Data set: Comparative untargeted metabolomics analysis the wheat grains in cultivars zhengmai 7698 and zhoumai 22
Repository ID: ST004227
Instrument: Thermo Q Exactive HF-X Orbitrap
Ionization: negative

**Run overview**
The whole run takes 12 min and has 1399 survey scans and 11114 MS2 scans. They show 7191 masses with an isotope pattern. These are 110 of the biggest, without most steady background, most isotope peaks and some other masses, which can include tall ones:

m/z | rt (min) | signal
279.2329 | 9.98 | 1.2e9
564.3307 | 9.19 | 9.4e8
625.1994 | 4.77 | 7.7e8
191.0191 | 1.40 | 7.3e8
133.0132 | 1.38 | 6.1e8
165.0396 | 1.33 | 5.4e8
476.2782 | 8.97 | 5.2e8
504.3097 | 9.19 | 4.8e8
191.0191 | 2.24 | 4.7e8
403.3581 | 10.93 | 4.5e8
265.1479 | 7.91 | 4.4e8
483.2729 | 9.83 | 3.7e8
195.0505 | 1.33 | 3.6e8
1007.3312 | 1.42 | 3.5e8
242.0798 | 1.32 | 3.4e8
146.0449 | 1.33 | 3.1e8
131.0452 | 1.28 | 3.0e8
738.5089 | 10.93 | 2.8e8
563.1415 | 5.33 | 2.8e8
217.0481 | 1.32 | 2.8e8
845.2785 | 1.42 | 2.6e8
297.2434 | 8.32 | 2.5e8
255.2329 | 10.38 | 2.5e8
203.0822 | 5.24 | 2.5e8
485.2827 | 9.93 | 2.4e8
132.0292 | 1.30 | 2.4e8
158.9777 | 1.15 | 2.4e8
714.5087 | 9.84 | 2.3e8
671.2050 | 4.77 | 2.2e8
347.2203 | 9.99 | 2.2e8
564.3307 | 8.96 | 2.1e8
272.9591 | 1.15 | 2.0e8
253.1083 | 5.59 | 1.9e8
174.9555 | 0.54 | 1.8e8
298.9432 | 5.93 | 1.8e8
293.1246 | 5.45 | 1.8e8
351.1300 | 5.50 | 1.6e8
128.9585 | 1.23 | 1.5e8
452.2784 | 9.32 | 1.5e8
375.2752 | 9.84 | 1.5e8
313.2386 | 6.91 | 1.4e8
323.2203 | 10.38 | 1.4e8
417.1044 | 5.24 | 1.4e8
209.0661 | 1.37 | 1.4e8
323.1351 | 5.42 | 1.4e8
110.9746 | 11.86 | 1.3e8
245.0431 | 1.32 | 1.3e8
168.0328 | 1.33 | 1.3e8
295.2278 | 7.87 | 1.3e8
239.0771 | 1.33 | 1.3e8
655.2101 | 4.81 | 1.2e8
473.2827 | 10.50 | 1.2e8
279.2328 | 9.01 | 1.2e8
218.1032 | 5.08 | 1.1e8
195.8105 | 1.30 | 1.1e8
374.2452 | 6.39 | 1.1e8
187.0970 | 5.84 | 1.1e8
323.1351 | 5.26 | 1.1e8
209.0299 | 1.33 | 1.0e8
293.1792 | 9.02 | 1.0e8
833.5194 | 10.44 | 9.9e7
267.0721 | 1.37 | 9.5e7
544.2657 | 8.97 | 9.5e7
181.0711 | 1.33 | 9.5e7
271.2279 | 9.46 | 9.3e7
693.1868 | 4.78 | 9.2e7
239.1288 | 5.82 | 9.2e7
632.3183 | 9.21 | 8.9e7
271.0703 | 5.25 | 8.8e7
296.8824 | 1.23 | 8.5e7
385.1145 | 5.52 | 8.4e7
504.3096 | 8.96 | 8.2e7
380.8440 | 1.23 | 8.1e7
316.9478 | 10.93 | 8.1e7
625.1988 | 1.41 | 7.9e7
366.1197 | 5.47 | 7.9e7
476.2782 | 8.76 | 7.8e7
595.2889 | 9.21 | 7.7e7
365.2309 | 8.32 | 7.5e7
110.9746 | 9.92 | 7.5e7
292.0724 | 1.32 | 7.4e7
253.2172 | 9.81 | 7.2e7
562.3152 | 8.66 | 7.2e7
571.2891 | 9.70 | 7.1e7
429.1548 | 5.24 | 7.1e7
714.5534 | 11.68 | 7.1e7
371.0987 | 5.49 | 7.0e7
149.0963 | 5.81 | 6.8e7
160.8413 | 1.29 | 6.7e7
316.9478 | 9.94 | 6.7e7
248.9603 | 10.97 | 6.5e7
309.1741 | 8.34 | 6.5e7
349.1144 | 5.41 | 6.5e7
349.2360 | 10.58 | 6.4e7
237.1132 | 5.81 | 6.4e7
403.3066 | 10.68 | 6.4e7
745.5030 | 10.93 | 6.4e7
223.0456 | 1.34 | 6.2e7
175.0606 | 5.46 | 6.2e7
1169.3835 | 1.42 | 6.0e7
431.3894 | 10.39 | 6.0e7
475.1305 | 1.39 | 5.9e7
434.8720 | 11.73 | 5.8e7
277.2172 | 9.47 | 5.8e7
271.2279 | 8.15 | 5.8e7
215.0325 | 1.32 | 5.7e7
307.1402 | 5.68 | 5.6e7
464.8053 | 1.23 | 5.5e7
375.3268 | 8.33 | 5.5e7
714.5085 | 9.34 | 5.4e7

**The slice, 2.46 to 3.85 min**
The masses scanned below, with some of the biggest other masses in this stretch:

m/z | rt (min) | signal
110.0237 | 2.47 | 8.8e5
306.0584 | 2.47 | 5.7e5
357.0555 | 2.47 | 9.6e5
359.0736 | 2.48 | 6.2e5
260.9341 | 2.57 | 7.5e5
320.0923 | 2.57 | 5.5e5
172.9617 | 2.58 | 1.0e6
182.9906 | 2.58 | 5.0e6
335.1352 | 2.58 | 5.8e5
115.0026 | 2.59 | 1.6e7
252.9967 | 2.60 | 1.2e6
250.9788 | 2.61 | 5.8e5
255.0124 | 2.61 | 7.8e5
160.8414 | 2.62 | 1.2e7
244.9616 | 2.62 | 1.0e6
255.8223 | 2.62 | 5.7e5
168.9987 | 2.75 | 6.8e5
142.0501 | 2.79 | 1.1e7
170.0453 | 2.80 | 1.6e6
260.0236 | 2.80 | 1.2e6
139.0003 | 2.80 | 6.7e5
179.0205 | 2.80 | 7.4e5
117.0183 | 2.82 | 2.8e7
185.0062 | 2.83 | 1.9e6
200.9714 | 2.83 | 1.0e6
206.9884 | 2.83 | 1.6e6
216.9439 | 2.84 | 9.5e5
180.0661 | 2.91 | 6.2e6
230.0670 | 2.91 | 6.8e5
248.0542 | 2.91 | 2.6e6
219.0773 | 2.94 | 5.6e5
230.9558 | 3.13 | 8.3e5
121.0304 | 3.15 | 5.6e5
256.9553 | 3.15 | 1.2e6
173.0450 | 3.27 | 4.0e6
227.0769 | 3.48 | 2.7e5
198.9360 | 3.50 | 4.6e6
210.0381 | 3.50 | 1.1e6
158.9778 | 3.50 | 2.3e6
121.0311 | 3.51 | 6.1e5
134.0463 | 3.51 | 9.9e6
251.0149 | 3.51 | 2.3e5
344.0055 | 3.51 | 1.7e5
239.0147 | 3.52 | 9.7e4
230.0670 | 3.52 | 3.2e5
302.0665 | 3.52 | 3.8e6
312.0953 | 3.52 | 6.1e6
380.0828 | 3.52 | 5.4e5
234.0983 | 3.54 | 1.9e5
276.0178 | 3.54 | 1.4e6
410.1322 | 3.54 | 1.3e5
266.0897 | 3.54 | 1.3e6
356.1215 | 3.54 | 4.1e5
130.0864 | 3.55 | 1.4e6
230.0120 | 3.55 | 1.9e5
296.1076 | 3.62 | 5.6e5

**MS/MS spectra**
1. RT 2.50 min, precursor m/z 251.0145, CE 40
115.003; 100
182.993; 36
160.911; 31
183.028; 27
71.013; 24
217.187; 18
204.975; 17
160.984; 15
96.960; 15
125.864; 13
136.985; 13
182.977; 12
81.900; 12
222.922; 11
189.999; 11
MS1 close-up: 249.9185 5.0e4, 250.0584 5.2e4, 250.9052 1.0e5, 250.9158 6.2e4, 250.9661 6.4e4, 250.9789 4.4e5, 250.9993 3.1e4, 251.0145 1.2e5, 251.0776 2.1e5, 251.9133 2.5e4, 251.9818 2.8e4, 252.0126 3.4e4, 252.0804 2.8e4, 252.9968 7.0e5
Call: Unknown. The spectrum may be mixed.

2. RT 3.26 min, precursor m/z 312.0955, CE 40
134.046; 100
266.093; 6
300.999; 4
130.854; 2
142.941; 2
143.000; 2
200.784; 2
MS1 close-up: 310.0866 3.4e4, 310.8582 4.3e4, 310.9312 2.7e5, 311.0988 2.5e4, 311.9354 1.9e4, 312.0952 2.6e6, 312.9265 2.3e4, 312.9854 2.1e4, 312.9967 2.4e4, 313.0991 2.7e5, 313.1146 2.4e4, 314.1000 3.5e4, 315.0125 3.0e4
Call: The ion is C11H14N5O6-.

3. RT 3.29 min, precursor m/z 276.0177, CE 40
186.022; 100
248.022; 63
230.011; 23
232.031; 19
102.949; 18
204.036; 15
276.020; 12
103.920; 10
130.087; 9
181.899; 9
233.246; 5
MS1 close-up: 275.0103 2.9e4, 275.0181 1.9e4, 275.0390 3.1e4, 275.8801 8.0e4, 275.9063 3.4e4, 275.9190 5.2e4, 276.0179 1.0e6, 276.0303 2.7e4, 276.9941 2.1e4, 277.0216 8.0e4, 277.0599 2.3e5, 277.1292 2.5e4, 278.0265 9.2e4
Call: Losses from the precursor: CH2O2 to 230.011. Ranked ion formulas (unconfirmed): C9H10NO7S-, score 0.81. Assuming C9H10NO7S-: assigned ions: 248.022 C8H10NO6S-, 186.022 C7H8NO3S-.

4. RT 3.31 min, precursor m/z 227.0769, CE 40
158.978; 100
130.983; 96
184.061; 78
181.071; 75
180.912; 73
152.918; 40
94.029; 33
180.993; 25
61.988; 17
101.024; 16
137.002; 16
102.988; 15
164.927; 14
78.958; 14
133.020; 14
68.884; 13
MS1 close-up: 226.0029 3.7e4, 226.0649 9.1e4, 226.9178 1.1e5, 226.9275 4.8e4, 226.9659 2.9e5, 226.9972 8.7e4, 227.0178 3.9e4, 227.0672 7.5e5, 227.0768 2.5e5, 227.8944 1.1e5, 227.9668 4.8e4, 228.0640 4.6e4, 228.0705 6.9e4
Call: Losses from the precursor: CH2O2 to 181.071. The spectrum may be mixed.

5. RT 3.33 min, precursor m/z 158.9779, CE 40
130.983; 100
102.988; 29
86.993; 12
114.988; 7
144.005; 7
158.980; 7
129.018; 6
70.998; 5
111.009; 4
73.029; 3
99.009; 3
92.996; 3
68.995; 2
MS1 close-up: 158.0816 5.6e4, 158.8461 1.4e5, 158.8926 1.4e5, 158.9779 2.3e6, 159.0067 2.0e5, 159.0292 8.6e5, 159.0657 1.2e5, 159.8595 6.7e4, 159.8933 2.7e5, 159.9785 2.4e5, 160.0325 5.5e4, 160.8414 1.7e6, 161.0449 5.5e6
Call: Probably not a sample metabolite as such: magnesium adduct ion, MgC3H3O6-.

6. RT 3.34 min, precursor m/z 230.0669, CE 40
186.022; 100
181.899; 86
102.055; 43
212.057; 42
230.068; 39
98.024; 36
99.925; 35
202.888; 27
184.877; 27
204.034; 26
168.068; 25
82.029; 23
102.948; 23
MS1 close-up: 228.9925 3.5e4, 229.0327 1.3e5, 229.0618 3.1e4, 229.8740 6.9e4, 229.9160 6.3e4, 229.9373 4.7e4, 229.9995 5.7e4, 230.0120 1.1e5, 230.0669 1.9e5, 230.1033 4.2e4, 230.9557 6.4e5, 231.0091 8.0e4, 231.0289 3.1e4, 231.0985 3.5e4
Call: Losses from the precursor: C5H8O4 to 98.024. The spectrum may be mixed.

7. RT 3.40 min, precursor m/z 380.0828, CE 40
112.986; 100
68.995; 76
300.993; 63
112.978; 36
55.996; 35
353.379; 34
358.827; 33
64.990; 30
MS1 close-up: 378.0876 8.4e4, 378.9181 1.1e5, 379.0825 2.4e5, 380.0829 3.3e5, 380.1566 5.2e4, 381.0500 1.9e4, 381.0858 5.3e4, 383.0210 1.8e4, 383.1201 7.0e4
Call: Comes out with scan 2, and the two masses fit one molecule, C10H13N5O4, as [M+HCOO]- there and [M+HCOO+HCOONa]- here. So this ion is probably C12H15N5NaO8-.

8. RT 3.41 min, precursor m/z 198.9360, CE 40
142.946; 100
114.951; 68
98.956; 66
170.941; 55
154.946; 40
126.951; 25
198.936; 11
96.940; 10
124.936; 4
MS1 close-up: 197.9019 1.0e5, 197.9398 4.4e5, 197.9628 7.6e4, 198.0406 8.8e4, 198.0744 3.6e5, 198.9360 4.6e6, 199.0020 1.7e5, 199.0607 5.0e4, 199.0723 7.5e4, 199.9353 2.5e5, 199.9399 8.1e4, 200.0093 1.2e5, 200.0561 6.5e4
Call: Reads as inorganic or metal-containing ion.

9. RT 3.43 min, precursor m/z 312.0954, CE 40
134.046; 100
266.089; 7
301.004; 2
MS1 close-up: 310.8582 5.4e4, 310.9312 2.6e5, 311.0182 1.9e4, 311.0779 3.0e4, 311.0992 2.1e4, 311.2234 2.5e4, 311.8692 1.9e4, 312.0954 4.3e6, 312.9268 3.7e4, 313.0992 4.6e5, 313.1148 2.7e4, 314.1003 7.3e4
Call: The ion is C11H14N5O6-.

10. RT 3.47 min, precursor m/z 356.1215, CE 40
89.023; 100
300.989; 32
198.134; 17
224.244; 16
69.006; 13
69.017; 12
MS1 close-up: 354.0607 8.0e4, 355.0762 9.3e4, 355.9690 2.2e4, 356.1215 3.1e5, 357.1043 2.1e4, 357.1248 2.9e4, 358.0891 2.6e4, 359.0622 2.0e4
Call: Tentatively 7-Methylguanosine, C[n+]1cn(C2OC(CO)C(O)C2O)c2nc(N)[n-]c(=O)c21 (C11H15N5O5, [M+CH3COO]-).
Candidates for C11H15N5O5 [M+CH3COO]-, with the chance of each:
7-Methylguanosine, C[n+]1cn(C2OC(CO)C(O)C2O)c2nc(N)[n-]c(=O)c21 (0.59)
none of these (0.41)

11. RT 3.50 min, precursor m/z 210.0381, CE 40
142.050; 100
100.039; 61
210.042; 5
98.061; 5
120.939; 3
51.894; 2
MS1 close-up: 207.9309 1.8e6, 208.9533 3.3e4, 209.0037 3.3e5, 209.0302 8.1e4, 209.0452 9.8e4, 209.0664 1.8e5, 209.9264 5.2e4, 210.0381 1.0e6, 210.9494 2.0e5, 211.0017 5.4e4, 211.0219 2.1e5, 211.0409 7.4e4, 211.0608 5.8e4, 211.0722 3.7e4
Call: Unknown.

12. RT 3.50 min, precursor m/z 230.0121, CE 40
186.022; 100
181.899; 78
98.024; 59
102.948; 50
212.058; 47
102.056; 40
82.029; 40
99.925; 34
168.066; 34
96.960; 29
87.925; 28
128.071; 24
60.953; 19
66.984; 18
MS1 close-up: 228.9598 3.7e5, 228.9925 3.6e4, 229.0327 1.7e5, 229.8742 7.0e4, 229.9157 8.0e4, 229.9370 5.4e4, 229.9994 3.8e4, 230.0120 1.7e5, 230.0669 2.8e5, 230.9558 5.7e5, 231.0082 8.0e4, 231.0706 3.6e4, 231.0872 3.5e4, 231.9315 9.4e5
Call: Reads as inorganic or metal-containing ion. This scan alone may not settle the call. The spectrum may be mixed.

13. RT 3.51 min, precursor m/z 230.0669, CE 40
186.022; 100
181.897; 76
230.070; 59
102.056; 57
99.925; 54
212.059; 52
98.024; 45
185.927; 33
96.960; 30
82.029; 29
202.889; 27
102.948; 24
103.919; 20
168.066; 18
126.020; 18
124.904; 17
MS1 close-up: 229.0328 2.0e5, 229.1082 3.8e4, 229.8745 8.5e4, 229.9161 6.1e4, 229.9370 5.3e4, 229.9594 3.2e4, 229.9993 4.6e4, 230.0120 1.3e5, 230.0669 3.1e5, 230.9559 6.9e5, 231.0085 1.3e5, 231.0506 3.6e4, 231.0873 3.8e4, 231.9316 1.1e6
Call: Losses from the precursor: C5H8O4 to 98.024. The spectrum may be mixed.

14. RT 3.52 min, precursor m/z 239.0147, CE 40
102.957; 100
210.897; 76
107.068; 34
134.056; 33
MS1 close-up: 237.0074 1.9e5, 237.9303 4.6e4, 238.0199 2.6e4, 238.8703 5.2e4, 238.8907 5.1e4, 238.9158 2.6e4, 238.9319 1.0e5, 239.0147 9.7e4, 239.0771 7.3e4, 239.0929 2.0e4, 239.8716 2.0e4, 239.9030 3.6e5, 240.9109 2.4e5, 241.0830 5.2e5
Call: Reads as inorganic or metal-containing ion. The spectrum may be mixed.

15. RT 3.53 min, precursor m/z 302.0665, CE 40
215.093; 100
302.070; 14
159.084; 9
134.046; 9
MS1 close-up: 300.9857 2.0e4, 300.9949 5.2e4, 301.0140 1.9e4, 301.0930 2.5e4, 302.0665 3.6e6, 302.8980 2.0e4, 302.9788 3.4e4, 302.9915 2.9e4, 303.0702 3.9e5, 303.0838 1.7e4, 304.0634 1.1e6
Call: This mass peaks at the same time as that of scan 2, and the two masses fit one molecule, C10H13N5O4, as [M+HCOO]- there and [M+Cl]- here. That would make the ion C10H13ClN5O4-.

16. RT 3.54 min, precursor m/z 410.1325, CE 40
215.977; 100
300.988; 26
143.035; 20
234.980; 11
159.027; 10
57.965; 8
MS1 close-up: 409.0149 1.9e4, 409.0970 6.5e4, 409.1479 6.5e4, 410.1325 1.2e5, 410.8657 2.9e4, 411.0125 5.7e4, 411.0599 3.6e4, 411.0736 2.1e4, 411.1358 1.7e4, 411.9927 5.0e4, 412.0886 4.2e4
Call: No confident match or formula.

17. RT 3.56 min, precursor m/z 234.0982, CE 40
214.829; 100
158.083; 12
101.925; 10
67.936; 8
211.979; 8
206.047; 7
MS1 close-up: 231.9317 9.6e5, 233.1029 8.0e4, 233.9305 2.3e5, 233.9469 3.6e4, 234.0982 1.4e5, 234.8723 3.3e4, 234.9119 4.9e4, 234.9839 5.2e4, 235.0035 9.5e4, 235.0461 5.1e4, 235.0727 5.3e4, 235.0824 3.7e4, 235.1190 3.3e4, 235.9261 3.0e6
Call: Best ion formula, uncertain: C9H16NO6-. This scan alone may not settle the call. Some main peaks are unassigned, so the spectrum may be mixed. The spectrum may be mixed.

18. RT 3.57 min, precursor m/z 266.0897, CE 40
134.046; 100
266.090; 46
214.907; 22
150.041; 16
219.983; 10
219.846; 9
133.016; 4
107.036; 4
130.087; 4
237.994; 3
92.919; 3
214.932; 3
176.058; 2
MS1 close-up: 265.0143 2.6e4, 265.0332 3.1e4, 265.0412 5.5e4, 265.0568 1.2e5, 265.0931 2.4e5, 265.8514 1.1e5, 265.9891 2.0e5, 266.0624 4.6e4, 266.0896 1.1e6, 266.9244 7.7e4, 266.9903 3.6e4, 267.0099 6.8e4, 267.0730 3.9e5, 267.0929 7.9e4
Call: This mass peaks at the same time as that of scan 2, and the two masses fit one molecule, C10H13N5O4, as [M+HCOO]- there and [M-H]- here. Losses from the precursor: C5H8O4 to 134.046. Assigned ions: 150.041 C5H4N5O-, 134.046 C5H4N5-. Tentatively Adenosine, Nc1ncnc2c1ncn2C1OC(CO)C(O)C1O or a related isomer (C10H13N5O4, [M-H]-). Likely class: Purine nucleosides.
Candidates for C10H13N5O4 [M-H]-, with the chance of each:
Adenosine, Nc1ncnc2c1ncn2C1OC(CO)C(O)C1O (0.25)
Nc1nncc2c1ncn2C1OC(CO)C(O)C1O (0.03)
none of these (0.72)

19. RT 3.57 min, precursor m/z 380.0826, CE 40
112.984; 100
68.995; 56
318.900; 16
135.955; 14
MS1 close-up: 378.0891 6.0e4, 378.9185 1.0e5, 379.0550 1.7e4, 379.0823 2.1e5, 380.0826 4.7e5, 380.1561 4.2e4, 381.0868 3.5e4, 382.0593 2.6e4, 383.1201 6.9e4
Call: Appears at about the same time as scan 18, and together they fit one molecule, C10H13N5O4, as [M-H]- there and [M+CF3COO]- here. Going by this scan only: The ion is C12H15N5NaO8-. This ion alone may not settle the call.

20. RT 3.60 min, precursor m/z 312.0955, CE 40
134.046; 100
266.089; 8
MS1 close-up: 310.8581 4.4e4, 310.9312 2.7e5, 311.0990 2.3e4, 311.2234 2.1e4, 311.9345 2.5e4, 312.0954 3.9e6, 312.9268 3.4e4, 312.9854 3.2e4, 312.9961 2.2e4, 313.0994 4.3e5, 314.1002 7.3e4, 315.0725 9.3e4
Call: Appears at about the same time as scan 18, and the two masses fit one molecule, C10H13N5O4, as [M-H]- there and [M+HCOO]- here. So this ion is probably C11H14N5O6-.

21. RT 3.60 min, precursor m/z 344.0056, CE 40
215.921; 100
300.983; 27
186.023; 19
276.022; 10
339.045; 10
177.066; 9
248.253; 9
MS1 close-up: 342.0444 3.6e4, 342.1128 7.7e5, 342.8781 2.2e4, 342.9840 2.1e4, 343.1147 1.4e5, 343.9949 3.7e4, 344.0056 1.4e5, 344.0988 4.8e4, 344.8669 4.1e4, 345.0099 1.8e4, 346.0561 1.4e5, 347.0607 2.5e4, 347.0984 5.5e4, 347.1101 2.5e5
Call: Ranked ion formulas (unconfirmed): C7H12N3O9P2-, score 0.54. The first would be C7H13N3O9P2 as [M-H]-.

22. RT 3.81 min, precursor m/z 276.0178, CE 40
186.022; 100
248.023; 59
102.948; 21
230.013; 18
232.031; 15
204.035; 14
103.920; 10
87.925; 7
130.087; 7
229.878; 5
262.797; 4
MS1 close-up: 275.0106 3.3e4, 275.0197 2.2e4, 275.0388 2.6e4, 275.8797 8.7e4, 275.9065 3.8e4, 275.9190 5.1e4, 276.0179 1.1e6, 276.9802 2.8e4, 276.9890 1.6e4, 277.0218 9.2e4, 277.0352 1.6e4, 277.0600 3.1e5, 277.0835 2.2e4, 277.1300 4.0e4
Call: Ranked ion formulas (unconfirmed): C9H10NO7S-, score 0.43.

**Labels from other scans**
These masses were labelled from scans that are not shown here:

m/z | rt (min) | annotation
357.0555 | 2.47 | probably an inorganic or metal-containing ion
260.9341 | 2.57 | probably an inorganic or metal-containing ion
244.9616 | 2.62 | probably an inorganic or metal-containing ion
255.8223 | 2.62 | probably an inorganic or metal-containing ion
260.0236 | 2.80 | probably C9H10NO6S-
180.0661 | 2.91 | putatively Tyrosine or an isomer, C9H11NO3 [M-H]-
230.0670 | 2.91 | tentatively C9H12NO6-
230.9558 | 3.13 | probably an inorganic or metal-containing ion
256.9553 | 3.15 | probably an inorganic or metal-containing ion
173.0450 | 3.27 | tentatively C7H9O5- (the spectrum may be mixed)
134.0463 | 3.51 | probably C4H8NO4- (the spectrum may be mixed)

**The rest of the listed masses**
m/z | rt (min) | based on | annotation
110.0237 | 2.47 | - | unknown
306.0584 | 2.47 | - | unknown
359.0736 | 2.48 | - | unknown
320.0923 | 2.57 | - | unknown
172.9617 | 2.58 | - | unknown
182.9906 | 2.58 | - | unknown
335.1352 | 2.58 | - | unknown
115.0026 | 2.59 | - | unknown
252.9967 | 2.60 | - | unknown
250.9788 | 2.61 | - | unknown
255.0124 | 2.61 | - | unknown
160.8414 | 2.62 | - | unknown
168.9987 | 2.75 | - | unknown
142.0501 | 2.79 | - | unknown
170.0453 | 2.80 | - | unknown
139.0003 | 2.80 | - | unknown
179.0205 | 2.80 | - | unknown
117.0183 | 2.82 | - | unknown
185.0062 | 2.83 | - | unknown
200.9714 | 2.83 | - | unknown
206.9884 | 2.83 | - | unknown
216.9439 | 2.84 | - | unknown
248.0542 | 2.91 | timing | probably [M-H+HCOONa]- of the molecule that gives 180.0661 (putatively Tyrosine or an isomer)
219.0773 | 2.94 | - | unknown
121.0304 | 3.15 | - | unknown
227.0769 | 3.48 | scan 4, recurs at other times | unknown (perhaps background, or a peak's tail)
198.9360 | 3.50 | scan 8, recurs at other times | probably an inorganic or metal-containing ion (perhaps background, or a peak's tail)
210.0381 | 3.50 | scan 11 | unknown
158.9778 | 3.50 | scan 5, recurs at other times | probably a magnesium adduct ion (perhaps background, or a peak's tail)
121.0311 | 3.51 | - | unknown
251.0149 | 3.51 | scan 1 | unknown
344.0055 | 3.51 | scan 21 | unknown
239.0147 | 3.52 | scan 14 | probably an inorganic or metal-containing ion
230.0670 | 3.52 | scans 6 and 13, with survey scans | probably an isotope peak of 227.0672
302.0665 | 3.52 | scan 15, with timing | probably [M+Cl]- of the molecule that gives 266.0897 (tentatively Adenosine or an isomer)
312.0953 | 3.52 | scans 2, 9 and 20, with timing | probably [M+HCOO]- of the molecule that gives 266.0897 (tentatively Adenosine or an isomer)
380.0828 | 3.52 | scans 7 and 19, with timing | tentatively C12H15N5NaO8-, though it may just be [M+CF3COO]- of the molecule that gives 266.0897 (tentatively Adenosine or an isomer)
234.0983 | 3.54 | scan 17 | tentatively C9H16NO6- (the spectrum may be mixed)
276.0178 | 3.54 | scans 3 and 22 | unknown
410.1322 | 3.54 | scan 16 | unknown
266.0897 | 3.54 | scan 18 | tentatively Adenosine or an isomer, C10H13N5O4 [M-H]-
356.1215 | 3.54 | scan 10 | tentatively 7-Methylguanosine, C11H15N5O5 [M+CH3COO]-
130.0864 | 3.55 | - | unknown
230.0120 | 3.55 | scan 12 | probably an inorganic or metal-containing ion
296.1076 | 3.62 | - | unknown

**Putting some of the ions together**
- At 2.91 min, 2 masses probably come from one molecule, putatively Tyrosine or an isomer (C9H11NO3): 180.0661 [M-H]- and 248.0542 [M-H+HCOONa]-.
- At 3.54 min, 3 masses probably come from one molecule, tentatively Adenosine or an isomer (C10H13N5O4): 266.0897 [M-H]-, 312.0953 [M+HCOO]- and 302.0665 [M+Cl]-.